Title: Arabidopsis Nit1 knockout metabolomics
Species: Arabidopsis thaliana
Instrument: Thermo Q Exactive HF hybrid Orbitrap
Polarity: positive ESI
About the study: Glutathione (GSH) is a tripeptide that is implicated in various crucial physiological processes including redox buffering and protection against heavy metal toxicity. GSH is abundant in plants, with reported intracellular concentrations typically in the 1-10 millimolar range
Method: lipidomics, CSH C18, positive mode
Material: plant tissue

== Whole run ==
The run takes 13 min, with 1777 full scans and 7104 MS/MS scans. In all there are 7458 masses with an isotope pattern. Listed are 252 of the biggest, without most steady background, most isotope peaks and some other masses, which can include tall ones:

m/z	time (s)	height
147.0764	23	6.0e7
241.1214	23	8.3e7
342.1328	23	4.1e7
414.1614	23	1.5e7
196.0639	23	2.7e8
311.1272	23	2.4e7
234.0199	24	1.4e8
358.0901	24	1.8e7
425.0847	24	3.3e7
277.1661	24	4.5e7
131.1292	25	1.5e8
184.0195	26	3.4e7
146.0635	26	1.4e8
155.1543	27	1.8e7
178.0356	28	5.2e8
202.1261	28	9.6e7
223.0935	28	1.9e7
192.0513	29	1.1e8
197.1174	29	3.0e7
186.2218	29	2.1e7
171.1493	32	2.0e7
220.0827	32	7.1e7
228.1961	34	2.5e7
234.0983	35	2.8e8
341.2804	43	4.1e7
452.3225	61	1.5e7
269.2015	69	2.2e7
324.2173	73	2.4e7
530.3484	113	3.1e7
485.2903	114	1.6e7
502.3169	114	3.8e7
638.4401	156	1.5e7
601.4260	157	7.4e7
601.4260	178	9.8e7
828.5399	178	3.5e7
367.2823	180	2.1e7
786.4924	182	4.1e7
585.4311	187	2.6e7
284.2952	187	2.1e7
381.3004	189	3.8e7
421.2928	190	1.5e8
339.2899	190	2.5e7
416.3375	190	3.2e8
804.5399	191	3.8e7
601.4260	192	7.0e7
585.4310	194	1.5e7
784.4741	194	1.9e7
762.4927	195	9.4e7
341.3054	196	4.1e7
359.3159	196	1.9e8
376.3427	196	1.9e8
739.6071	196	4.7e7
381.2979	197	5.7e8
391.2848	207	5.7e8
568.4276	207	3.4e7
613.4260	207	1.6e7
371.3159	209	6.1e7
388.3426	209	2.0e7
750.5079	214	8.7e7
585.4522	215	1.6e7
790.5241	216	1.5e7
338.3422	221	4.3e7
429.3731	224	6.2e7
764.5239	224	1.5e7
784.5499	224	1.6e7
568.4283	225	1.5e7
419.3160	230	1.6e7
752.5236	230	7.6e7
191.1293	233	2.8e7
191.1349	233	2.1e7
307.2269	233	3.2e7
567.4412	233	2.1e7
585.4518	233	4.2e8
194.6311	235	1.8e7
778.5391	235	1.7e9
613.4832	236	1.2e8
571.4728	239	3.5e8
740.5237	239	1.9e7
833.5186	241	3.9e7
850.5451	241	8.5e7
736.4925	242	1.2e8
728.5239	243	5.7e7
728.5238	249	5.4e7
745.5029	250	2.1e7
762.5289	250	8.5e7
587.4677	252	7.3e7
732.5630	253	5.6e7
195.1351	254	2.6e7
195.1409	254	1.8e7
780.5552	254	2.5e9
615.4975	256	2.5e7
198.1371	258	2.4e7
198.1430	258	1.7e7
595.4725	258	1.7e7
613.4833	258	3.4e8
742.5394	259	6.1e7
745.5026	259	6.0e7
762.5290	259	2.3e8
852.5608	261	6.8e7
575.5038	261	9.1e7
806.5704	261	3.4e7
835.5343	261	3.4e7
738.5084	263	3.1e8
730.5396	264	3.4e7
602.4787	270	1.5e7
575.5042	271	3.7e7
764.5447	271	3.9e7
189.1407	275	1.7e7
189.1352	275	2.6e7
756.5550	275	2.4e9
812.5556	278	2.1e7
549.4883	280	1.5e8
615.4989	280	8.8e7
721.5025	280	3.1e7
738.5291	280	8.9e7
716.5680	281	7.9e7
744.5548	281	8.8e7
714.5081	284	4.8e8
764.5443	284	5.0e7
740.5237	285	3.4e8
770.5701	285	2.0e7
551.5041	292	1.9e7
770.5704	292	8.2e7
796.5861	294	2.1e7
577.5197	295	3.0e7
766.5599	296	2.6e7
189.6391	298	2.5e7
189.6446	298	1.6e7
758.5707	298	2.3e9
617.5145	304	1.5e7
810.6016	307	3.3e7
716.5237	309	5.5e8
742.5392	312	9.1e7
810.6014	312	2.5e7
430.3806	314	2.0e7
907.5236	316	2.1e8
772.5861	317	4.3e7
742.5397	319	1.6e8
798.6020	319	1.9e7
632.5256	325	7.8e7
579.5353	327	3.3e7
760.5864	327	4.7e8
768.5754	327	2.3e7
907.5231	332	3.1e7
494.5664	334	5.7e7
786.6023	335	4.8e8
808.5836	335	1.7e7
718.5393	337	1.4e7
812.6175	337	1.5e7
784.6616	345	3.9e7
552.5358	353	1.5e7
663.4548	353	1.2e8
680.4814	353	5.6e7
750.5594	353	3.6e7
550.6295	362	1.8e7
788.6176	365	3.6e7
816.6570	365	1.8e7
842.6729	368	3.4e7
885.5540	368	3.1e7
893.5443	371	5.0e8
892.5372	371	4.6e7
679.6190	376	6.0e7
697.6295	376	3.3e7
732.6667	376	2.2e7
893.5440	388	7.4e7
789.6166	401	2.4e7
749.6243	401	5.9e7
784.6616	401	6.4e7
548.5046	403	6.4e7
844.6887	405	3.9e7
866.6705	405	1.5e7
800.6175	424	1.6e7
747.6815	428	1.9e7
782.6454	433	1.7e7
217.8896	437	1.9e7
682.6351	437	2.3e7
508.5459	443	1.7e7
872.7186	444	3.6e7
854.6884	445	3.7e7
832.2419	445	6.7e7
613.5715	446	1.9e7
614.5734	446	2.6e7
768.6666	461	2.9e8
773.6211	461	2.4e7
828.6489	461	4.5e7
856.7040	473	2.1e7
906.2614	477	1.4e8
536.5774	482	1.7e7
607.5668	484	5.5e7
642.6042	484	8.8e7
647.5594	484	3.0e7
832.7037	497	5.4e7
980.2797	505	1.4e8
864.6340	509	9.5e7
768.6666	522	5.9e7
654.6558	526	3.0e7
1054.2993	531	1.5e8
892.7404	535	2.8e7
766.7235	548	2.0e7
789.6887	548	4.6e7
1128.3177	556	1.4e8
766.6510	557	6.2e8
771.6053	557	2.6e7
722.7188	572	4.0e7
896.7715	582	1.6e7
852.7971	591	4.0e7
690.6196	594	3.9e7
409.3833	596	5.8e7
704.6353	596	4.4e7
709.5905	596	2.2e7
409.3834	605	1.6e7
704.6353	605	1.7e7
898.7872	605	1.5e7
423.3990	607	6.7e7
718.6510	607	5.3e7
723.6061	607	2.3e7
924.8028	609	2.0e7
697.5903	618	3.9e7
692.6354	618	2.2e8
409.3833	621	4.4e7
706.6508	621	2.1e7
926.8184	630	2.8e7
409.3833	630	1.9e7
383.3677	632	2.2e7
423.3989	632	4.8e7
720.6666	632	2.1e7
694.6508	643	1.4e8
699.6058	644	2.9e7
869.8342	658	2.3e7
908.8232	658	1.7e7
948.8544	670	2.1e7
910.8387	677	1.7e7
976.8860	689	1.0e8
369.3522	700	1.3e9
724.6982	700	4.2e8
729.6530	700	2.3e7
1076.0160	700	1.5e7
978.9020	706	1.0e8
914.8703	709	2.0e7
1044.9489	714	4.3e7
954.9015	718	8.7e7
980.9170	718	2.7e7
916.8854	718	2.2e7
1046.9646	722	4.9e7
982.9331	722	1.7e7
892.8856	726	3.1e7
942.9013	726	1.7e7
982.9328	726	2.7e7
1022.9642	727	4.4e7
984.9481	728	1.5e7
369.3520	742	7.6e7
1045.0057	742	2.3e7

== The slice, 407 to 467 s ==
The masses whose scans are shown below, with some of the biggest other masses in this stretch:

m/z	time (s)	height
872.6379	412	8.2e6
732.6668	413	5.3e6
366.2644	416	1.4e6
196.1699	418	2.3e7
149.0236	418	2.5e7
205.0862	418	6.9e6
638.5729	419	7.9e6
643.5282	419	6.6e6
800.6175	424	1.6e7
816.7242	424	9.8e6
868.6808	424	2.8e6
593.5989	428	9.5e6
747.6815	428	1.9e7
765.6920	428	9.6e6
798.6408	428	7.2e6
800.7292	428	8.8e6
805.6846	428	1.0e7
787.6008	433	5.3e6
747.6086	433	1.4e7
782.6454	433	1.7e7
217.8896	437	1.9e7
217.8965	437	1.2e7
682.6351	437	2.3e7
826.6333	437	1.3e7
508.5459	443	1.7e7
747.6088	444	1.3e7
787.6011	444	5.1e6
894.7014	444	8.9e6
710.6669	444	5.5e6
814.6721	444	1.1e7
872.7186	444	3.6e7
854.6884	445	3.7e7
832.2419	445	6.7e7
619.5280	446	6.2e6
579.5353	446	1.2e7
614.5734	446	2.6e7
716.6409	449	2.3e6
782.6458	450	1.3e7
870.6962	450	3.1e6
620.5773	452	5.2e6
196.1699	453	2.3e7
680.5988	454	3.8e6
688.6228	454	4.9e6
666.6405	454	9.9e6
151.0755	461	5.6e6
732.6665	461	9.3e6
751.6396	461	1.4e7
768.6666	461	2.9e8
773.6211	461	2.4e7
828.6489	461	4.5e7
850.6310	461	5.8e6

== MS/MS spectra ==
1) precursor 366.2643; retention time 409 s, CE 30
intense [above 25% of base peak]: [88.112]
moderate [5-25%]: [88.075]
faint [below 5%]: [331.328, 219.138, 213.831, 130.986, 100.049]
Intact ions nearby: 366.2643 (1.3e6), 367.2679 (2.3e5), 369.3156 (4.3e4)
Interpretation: Best ion formula, uncertain: C21H36NO4+. (p = 0.85).
Peaks:
- m/z 88.075 C4H10NO+
- m/z 88.112 C5H14N+

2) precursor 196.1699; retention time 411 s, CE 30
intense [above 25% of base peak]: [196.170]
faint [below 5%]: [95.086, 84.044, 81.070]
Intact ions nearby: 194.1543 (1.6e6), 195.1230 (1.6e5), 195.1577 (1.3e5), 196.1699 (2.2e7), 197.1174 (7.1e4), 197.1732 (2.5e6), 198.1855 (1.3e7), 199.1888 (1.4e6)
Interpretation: The ion is C12H22NO+. (p = 1.00).
Peaks:
- m/z 81.070 C6H9+
- m/z 84.044 C4H6NO+
- m/z 95.086 C7H11+
- m/z 196.170 precursor

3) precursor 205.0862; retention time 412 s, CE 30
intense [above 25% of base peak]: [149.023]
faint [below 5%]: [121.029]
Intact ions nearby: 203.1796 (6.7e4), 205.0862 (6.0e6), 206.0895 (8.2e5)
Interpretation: The ion is C12H13O3+. May be an in-source fragment. (p = 0.97).
Peaks:
- m/z 149.023 C8H5O3+ loss of C4H8

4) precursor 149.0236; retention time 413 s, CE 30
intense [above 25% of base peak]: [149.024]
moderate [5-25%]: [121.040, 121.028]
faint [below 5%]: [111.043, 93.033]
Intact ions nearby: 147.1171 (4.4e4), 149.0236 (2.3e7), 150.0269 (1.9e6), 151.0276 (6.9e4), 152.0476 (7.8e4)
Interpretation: The ion is C8H5O3+. (p = 1.00).
Peaks:
- m/z 93.033 C6H5O+ loss of C2O2
- m/z 121.028 C7H5O2+ loss of CO
- m/z 149.024 precursor

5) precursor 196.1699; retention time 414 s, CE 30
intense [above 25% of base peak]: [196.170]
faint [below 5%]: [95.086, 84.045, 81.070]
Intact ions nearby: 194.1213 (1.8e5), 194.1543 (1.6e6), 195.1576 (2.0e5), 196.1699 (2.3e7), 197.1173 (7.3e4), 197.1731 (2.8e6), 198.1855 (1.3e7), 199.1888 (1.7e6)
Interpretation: The ion is C12H22NO+. (p = 1.00).
Peaks:
- m/z 81.070 C6H9+
- m/z 84.045 C4H6NO+
- m/z 95.086 C7H11+
- m/z 196.170 precursor

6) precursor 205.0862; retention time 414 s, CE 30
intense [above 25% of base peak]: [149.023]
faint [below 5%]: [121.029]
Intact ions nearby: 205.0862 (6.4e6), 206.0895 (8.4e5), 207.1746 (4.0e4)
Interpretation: The ion is C12H13O3+. May be an in-source fragment. (p = 1.00).
Peaks:
- m/z 149.023 C8H5O3+ loss of C4H8

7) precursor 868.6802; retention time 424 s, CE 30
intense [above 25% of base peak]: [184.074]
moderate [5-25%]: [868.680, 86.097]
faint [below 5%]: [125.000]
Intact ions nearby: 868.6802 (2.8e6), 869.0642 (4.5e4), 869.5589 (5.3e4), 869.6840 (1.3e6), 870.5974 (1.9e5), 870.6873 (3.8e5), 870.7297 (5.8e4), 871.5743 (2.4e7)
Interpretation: C50H95NO8P+; most likely C50H94NO8P as [M+H]+. No structure assigned. (p = 0.93). Likely class: Glycerophospholipids.
Peaks:
- m/z 86.097 C5H12N+
- m/z 125.000 C2H6O4P+
- m/z 184.074 C5H15NO4P+
- m/z 868.680 precursor

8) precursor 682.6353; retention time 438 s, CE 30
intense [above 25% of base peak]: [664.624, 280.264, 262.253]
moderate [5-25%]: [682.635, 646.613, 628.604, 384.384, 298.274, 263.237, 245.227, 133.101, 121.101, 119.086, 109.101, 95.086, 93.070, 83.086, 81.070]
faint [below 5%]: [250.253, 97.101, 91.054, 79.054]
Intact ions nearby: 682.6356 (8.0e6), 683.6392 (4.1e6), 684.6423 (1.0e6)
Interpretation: C42H84NO5+; most likely C42H83NO5 as [M+H]+. No structure assigned. (p = 0.99). Likely class: Sphingolipids.
Peaks:
- m/z 79.054 C6H7+
- m/z 81.070 C6H9+
- m/z 83.086 C6H11+
- m/z 93.070 C7H9+
- m/z 95.086 C7H11+
- m/z 97.101 C7H13+
- m/z 109.101 C8H13+
- m/z 119.086 C9H11+
- m/z 133.101 C10H13+
- m/z 245.227 C18H29+
- m/z 250.253 C17H32N+
- m/z 262.253 C18H32N+
- m/z 263.237 C18H31O+
- m/z 280.264 C18H34NO+
- m/z 298.274 C18H36NO2+
- m/z 384.384 C24H50NO2+
- m/z 628.604 C42H78NO2+ loss of 3 H2O
- m/z 646.613 C42H80NO3+ loss of 2 H2O
- m/z 664.624 C42H82NO4+ loss of H2O
- m/z 682.635 precursor

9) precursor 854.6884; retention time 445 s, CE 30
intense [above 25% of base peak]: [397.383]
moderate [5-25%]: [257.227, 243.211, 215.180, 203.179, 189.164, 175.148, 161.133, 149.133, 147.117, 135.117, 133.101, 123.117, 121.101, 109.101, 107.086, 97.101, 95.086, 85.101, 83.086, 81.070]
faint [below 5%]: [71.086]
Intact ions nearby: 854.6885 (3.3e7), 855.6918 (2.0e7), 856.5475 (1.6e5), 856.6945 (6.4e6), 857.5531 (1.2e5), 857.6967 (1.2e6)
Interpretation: [M+NH4]+ of C53H88O7. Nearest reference: *OCC1OC(OC2CCC3(C)C(=CCC4C3CCC3(C)C(C(C)CCC(CC)C(C)C)CCC43)C2)C(O)C(O)C1O with * = one 18:3 acyl chain; the fit is partial.
Peaks:
- m/z 107.086 C8H11+
- m/z 109.101 C8H13+
- m/z 147.117 C11H15+
- m/z 149.133 C11H17+
- m/z 161.133 C12H17+
- m/z 175.148 C13H19+
- m/z 189.164 C14H21+
- m/z 203.179 C15H23+
- m/z 215.180 C16H23+
- m/z 243.211 C18H27+
- m/z 257.227 C19H29+
- m/z 397.383 C29H49+

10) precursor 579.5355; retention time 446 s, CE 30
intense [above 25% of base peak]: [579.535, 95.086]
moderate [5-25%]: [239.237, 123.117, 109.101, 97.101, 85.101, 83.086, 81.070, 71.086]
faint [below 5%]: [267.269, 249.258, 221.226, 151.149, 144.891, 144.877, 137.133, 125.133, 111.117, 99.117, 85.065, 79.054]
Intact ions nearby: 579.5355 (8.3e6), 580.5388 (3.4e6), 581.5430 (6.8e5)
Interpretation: The ion is C37H71O4+. (p = 1.00). Likely class: Glycerolipids.
Peaks:
- m/z 71.086 C5H11+
- m/z 81.070 C6H9+
- m/z 83.086 C6H11+
- m/z 85.101 C6H13+
- m/z 95.086 C7H11+
- m/z 97.101 C7H13+
- m/z 99.117 C7H15+
- m/z 109.101 C8H13+
- m/z 111.117 C8H15+
- m/z 125.133 C9H17+
- m/z 137.133 C10H17+
- m/z 151.149 C11H19+
- m/z 239.237 C16H31O+
- m/z 267.269 C18H35O+
- m/z 579.535 precursor

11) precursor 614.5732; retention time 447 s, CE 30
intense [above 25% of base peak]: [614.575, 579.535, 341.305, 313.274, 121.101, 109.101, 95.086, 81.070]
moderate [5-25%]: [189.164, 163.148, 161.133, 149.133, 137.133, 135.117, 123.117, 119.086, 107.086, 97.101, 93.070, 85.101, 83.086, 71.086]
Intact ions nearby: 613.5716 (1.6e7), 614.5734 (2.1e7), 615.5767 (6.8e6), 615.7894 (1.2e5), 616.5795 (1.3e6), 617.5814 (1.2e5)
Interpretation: DG 16:0_18:0, C37H72O5, [M+NH4]+; diacylglycerol by its class-specific fragments.
Peaks:
- m/z 71.086 C5H11+
- m/z 81.070 C6H9+
- m/z 83.086 C6H11+
- m/z 85.101 C6H13+
- m/z 93.070 C7H9+
- m/z 95.086 C7H11+
- m/z 97.101 C7H13+
- m/z 107.086 C8H11+
- m/z 109.101 C8H13+
- m/z 119.086 C9H11+
- m/z 137.133 C10H17+
- m/z 149.133 C11H17+
- m/z 161.133 C12H17+
- m/z 163.148 C12H19+
- m/z 189.164 C14H21+
- m/z 313.274 C19H37O3+
- m/z 341.305 C21H41O3+
- m/z 579.535 C37H71O4+ loss of H2O + NH3
- m/z 614.575 precursor

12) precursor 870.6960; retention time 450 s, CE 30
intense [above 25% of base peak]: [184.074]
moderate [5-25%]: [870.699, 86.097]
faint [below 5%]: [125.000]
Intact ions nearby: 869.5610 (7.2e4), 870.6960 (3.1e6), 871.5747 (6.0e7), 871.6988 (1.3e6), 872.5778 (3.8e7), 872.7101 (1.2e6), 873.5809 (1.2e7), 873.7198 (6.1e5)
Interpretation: C50H97NO8P+; most likely C50H96NO8P as [M+H]+. No structure assigned. (p = 0.99). Likely class: Glycerophospholipids.
Peaks:
- m/z 86.097 C5H12N+
- m/z 125.000 C2H6O4P+
- m/z 184.074 C5H15NO4P+
- m/z 870.699 precursor

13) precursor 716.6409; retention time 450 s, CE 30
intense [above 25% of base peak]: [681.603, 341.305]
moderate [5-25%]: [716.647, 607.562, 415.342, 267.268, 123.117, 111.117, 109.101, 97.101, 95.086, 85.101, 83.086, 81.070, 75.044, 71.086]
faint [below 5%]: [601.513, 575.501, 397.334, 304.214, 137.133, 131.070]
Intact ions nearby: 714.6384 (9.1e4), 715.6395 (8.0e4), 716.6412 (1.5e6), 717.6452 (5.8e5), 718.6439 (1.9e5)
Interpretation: The ion is C42H86NO7+. (p = 0.99). Likely class: Glycerolipids.
Peaks:
- m/z 71.086 C5H11+
- m/z 75.044 C3H7O2+
- m/z 81.070 C6H9+
- m/z 83.086 C6H11+
- m/z 85.101 C6H13+
- m/z 95.086 C7H11+
- m/z 97.101 C7H13+
- m/z 109.101 C8H13+
- m/z 111.117 C8H15+
- m/z 267.268 C18H35O+
- m/z 341.305 C21H41O3+
- m/z 415.342 C24H47O5+
- m/z 681.603 C42H81O6+ loss of H2O + NH3
- m/z 716.647 precursor

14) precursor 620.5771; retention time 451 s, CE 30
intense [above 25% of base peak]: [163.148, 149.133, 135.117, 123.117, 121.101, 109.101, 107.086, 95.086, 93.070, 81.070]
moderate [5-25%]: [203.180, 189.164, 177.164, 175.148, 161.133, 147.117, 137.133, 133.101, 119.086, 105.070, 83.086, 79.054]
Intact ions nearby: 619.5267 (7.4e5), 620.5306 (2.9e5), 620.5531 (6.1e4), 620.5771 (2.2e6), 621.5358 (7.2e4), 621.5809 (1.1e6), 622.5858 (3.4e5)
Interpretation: Best ion formula, uncertain: C43H74NO+. (p = 0.76). Likely class: Prenol lipids.
Peaks:
- m/z 79.054 C6H7+
- m/z 81.070 C6H9+
- m/z 83.086 C6H11+
- m/z 93.070 C7H9+
- m/z 95.086 C7H11+
- m/z 105.070 C8H9+
- m/z 107.086 C8H11+
- m/z 109.101 C8H13+
- m/z 119.086 C9H11+
- m/z 133.101 C10H13+
- m/z 137.133 C10H17+
- m/z 147.117 C11H15+
- m/z 149.133 C11H17+
- m/z 161.133 C12H17+
- m/z 163.148 C12H19+
- m/z 175.148 C13H19+
- m/z 177.164 C13H21+
- m/z 189.164 C14H21+
- m/z 203.180 C15H23+

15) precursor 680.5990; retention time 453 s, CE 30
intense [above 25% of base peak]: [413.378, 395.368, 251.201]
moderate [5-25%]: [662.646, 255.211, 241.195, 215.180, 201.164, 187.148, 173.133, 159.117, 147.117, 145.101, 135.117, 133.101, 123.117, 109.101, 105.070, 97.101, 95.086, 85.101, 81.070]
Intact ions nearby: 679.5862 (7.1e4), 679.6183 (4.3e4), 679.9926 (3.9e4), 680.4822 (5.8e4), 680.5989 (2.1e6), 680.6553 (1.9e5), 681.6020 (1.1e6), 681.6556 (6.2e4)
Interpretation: Best ion formula, uncertain: C45H78NO3+. (p = 0.59).
Peaks:
- m/z 81.070 C6H9+
- m/z 85.101 C6H13+
- m/z 95.086 C7H11+
- m/z 97.101 C7H13+
- m/z 105.070 C8H9+
- m/z 109.101 C8H13+
- m/z 133.101 C10H13+
- m/z 145.101 C11H13+
- m/z 147.117 C11H15+
- m/z 159.117 C12H15+
- m/z 173.133 C13H17+
- m/z 187.148 C14H19+
- m/z 201.164 C15H21+
- m/z 215.180 C16H23+
- m/z 241.195 C18H25+
- m/z 251.201 C16H27O2+
- m/z 255.211 C19H27+
- m/z 395.368 C29H47+
- m/z 413.378 C29H49O+

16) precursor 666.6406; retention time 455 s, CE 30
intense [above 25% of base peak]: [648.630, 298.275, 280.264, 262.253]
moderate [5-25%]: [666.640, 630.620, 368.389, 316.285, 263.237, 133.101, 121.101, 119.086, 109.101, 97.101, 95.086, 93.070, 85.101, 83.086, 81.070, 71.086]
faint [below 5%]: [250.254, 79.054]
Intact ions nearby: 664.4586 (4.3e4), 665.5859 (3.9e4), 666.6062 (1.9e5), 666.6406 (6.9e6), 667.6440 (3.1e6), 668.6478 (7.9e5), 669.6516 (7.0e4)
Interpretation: The ion is C42H84NO4+. (p = 1.00). Likely class: Sphingolipids.
Peaks:
- m/z 71.086 C5H11+
- m/z 79.054 C6H7+
- m/z 81.070 C6H9+
- m/z 83.086 C6H11+
- m/z 85.101 C6H13+
- m/z 93.070 C7H9+
- m/z 95.086 C7H11+
- m/z 97.101 C7H13+
- m/z 109.101 C8H13+
- m/z 119.086 C9H11+
- m/z 133.101 C10H13+
- m/z 250.254 C17H32N+
- m/z 262.253 C18H32N+
- m/z 263.237 C18H31O+
- m/z 280.264 C18H34NO+
- m/z 298.275 C18H36NO2+
- m/z 316.285 C18H38NO3+
- m/z 368.389 C24H50NO+
- m/z 630.620 C42H80NO2+ loss of 2 H2O
- m/z 648.630 C42H82NO3+ loss of H2O
- m/z 666.640 precursor

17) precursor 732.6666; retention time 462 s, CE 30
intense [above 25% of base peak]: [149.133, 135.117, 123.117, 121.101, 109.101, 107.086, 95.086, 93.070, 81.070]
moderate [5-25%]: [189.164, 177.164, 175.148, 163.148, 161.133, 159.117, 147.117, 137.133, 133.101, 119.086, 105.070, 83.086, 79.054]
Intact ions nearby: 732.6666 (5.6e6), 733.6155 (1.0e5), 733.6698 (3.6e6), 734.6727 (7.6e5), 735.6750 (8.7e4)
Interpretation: C50H86NO2+; most likely C50H82O2 as [M+NH4]+. No structure assigned. (p = 0.76). Likely class: Prenol lipids.
Peaks:
- m/z 79.054 C6H7+
- m/z 81.070 C6H9+
- m/z 83.086 C6H11+
- m/z 93.070 C7H9+
- m/z 95.086 C7H11+
- m/z 105.070 C8H9+
- m/z 107.086 C8H11+
- m/z 109.101 C8H13+
- m/z 119.086 C9H11+
- m/z 133.101 C10H13+
- m/z 137.133 C10H17+
- m/z 147.117 C11H15+
- m/z 149.133 C11H17+
- m/z 159.117 C12H15+
- m/z 161.133 C12H17+
- m/z 163.148 C12H19+
- m/z 175.148 C13H19+
- m/z 177.164 C13H21+
- m/z 189.164 C14H21+

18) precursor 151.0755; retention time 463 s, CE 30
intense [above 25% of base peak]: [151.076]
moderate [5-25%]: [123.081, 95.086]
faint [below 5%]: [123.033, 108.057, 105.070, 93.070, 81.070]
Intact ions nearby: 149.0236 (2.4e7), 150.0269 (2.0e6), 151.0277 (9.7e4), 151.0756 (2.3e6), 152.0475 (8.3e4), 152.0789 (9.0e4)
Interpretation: The ion is C9H11O2+. May be an in-source fragment. (p = 1.00).
Peaks:
- m/z 81.070 C6H9+ loss of C3H2O2
- m/z 93.070 C7H9+ loss of C2H2O2
- m/z 95.086 C7H11+ loss of C2O2
- m/z 105.070 C8H9+ loss of CH2O2
- m/z 123.081 C8H11O+ loss of CO
- m/z 151.076 precursor

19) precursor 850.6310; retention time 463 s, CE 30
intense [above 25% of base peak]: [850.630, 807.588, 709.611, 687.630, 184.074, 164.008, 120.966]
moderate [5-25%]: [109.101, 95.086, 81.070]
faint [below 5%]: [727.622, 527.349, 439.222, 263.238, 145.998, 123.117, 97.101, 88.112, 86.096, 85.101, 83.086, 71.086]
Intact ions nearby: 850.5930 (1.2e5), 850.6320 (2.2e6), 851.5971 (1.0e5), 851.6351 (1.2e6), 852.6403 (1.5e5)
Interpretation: The ion is C47H90NNaO8P+. (p = 0.92). Likely class: Glycerophospholipids.
Peaks:
- m/z 71.086 C5H11+
- m/z 81.070 C6H9+
- m/z 85.101 C6H13+
- m/z 86.096 C5H12N+
- m/z 88.112 C5H14N+
- m/z 95.086 C7H11+
- m/z 109.101 C8H13+
- m/z 145.998 C2H6NNaO3P+
- m/z 164.008 C2H8NNaO4P+
- m/z 439.222 C21H37NaO6P+
- m/z 687.630 C45H83O4+
- m/z 709.611 C45H82NaO4+
- m/z 727.622 C45H84NaO5+
- m/z 807.588 C45H85NaO8P+ loss of C2H5N
- m/z 850.630 precursor

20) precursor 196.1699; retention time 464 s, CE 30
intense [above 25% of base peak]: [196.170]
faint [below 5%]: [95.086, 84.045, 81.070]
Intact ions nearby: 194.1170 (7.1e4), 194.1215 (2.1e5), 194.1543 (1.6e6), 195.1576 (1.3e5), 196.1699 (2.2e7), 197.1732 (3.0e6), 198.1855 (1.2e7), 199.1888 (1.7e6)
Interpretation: The ion is C12H22NO+. (p = 1.00).
Peaks:
- m/z 81.070 C6H9+
- m/z 84.045 C4H6NO+
- m/z 95.086 C7H11+
- m/z 196.170 precursor

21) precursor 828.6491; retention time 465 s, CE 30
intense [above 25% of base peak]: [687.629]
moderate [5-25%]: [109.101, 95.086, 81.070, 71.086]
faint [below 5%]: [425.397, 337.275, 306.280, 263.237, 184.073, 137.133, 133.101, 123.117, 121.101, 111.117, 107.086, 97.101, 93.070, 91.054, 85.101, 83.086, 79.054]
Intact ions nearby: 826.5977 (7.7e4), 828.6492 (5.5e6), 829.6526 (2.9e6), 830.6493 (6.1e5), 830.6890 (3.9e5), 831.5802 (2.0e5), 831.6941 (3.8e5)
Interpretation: phosphatidylethanolamine; PE 42:2; C47H90NO8P; [M+H]+.
Peaks:
- m/z 71.086 C5H11+
- m/z 81.070 C6H9+
- m/z 85.101 C6H13+
- m/z 95.086 C7H11+
- m/z 109.101 C8H13+
- m/z 687.629 C45H83O4+

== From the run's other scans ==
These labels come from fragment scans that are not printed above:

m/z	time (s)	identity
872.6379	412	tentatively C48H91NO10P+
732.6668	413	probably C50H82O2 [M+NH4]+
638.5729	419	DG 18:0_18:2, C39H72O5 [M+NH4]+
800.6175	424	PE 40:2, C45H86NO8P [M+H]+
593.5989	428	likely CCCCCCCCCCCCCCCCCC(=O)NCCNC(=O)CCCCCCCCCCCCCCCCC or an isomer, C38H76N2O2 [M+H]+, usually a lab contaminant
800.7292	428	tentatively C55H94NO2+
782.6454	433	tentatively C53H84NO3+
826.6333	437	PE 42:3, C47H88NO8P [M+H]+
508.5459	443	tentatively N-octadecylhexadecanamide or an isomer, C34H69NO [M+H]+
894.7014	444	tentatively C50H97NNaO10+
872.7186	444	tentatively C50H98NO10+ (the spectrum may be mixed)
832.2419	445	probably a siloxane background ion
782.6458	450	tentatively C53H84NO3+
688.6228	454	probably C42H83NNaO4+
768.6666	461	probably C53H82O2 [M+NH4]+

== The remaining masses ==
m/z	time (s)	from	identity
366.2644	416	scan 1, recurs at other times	tentatively C21H36NO4+ (perhaps background, or a peak's tail)
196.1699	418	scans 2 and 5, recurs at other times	C12H22NO+ (perhaps background, or a peak's tail)
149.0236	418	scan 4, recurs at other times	C8H5O3+ (perhaps background, or a peak's tail)
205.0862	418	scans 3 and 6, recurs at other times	C12H13O3+ (perhaps background, or a peak's tail)
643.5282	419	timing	probably [M+Na]+ of the molecule that gives 638.5729 (DG 18:0_18:2)
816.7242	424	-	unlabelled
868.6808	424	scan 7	probably C50H94NO8P [M+H]+
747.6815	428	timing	probably [M+H-2H2O]+ of the molecule that gives 800.7292 (tentatively C55H90O2)
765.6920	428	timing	probably [M+H-H2O]+ of the molecule that gives 800.7292 (tentatively C55H90O2)
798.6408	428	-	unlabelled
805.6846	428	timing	probably [M+Na]+ of the molecule that gives 800.7292 (tentatively C55H90O2)
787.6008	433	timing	probably [M+Na]+ of the molecule that gives 782.6454 (tentatively C53H80O3)
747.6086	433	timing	probably [M+H-H2O]+ of the molecule that gives 782.6454 (tentatively C53H80O3)
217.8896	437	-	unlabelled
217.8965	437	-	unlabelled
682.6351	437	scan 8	probably C42H83NO5 [M+H]+
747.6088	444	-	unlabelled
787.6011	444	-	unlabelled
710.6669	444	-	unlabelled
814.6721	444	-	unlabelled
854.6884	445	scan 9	probably C53H88O7 [M+NH4]+
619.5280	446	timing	probably [M+Na]+ of the molecule that gives 614.5734 (DG 16:0_18:0)
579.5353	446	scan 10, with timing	probably [M+H-H2O]+ of the molecule that gives 614.5734 (DG 16:0_18:0)
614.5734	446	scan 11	DG 16:0_18:0, C37H72O5 [M+NH4]+
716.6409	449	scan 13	C42H86NO7+
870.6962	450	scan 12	probably C50H96NO8P [M+H]+
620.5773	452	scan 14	tentatively C43H74NO+
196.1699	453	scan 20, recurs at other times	C12H22NO+ (perhaps background, or a peak's tail)
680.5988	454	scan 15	tentatively C45H78NO3+
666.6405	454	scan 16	C42H84NO4+
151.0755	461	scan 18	C9H11O2+
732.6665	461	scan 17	probably C50H82O2 [M+NH4]+
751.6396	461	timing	probably [M+H]+ of the molecule that gives 768.6666 (C53H82O2)
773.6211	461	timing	probably [M+Na]+ of the molecule that gives 768.6666 (C53H82O2)
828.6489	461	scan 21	PE 42:2, C47H90NO8P [M+H]+
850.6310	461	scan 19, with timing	probably [M+Na]+ of the molecule that gives 828.6489 (PE 42:2)

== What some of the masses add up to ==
- At 419 s, 2 masses probably come from one molecule, DG 18:0_18:2 (C39H72O5): 638.5729 [M+NH4]+ and 643.5282 [M+Na]+.
- At 428 s, 4 masses probably come from one molecule, C55H90O2: 800.7292 [M+NH4]+, 805.6846 [M+Na]+, 765.6920 [M+H-H2O]+ and 747.6815 [M+H-2H2O]+.
- At 433 s, 3 masses probably come from one molecule, C53H80O3: 782.6454 [M+NH4]+, 787.6008 [M+Na]+ and 747.6086 [M+H-H2O]+.
- At 446 s, 3 masses probably come from one molecule, DG 16:0_18:0 (C37H72O5): 614.5734 [M+NH4]+, 619.5280 [M+Na]+ and 579.5353 [M+H-H2O]+.
- At 461 s, 2 masses probably come from one molecule, PE 42:2 (C47H90NO8P): 828.6489 [M+H]+ and 850.6310 [M+Na]+.
- At 461 s, 3 masses probably come from one molecule, C53H82O2: 768.6666 [M+NH4]+, 751.6396 [M+H]+ and 773.6211 [M+Na]+.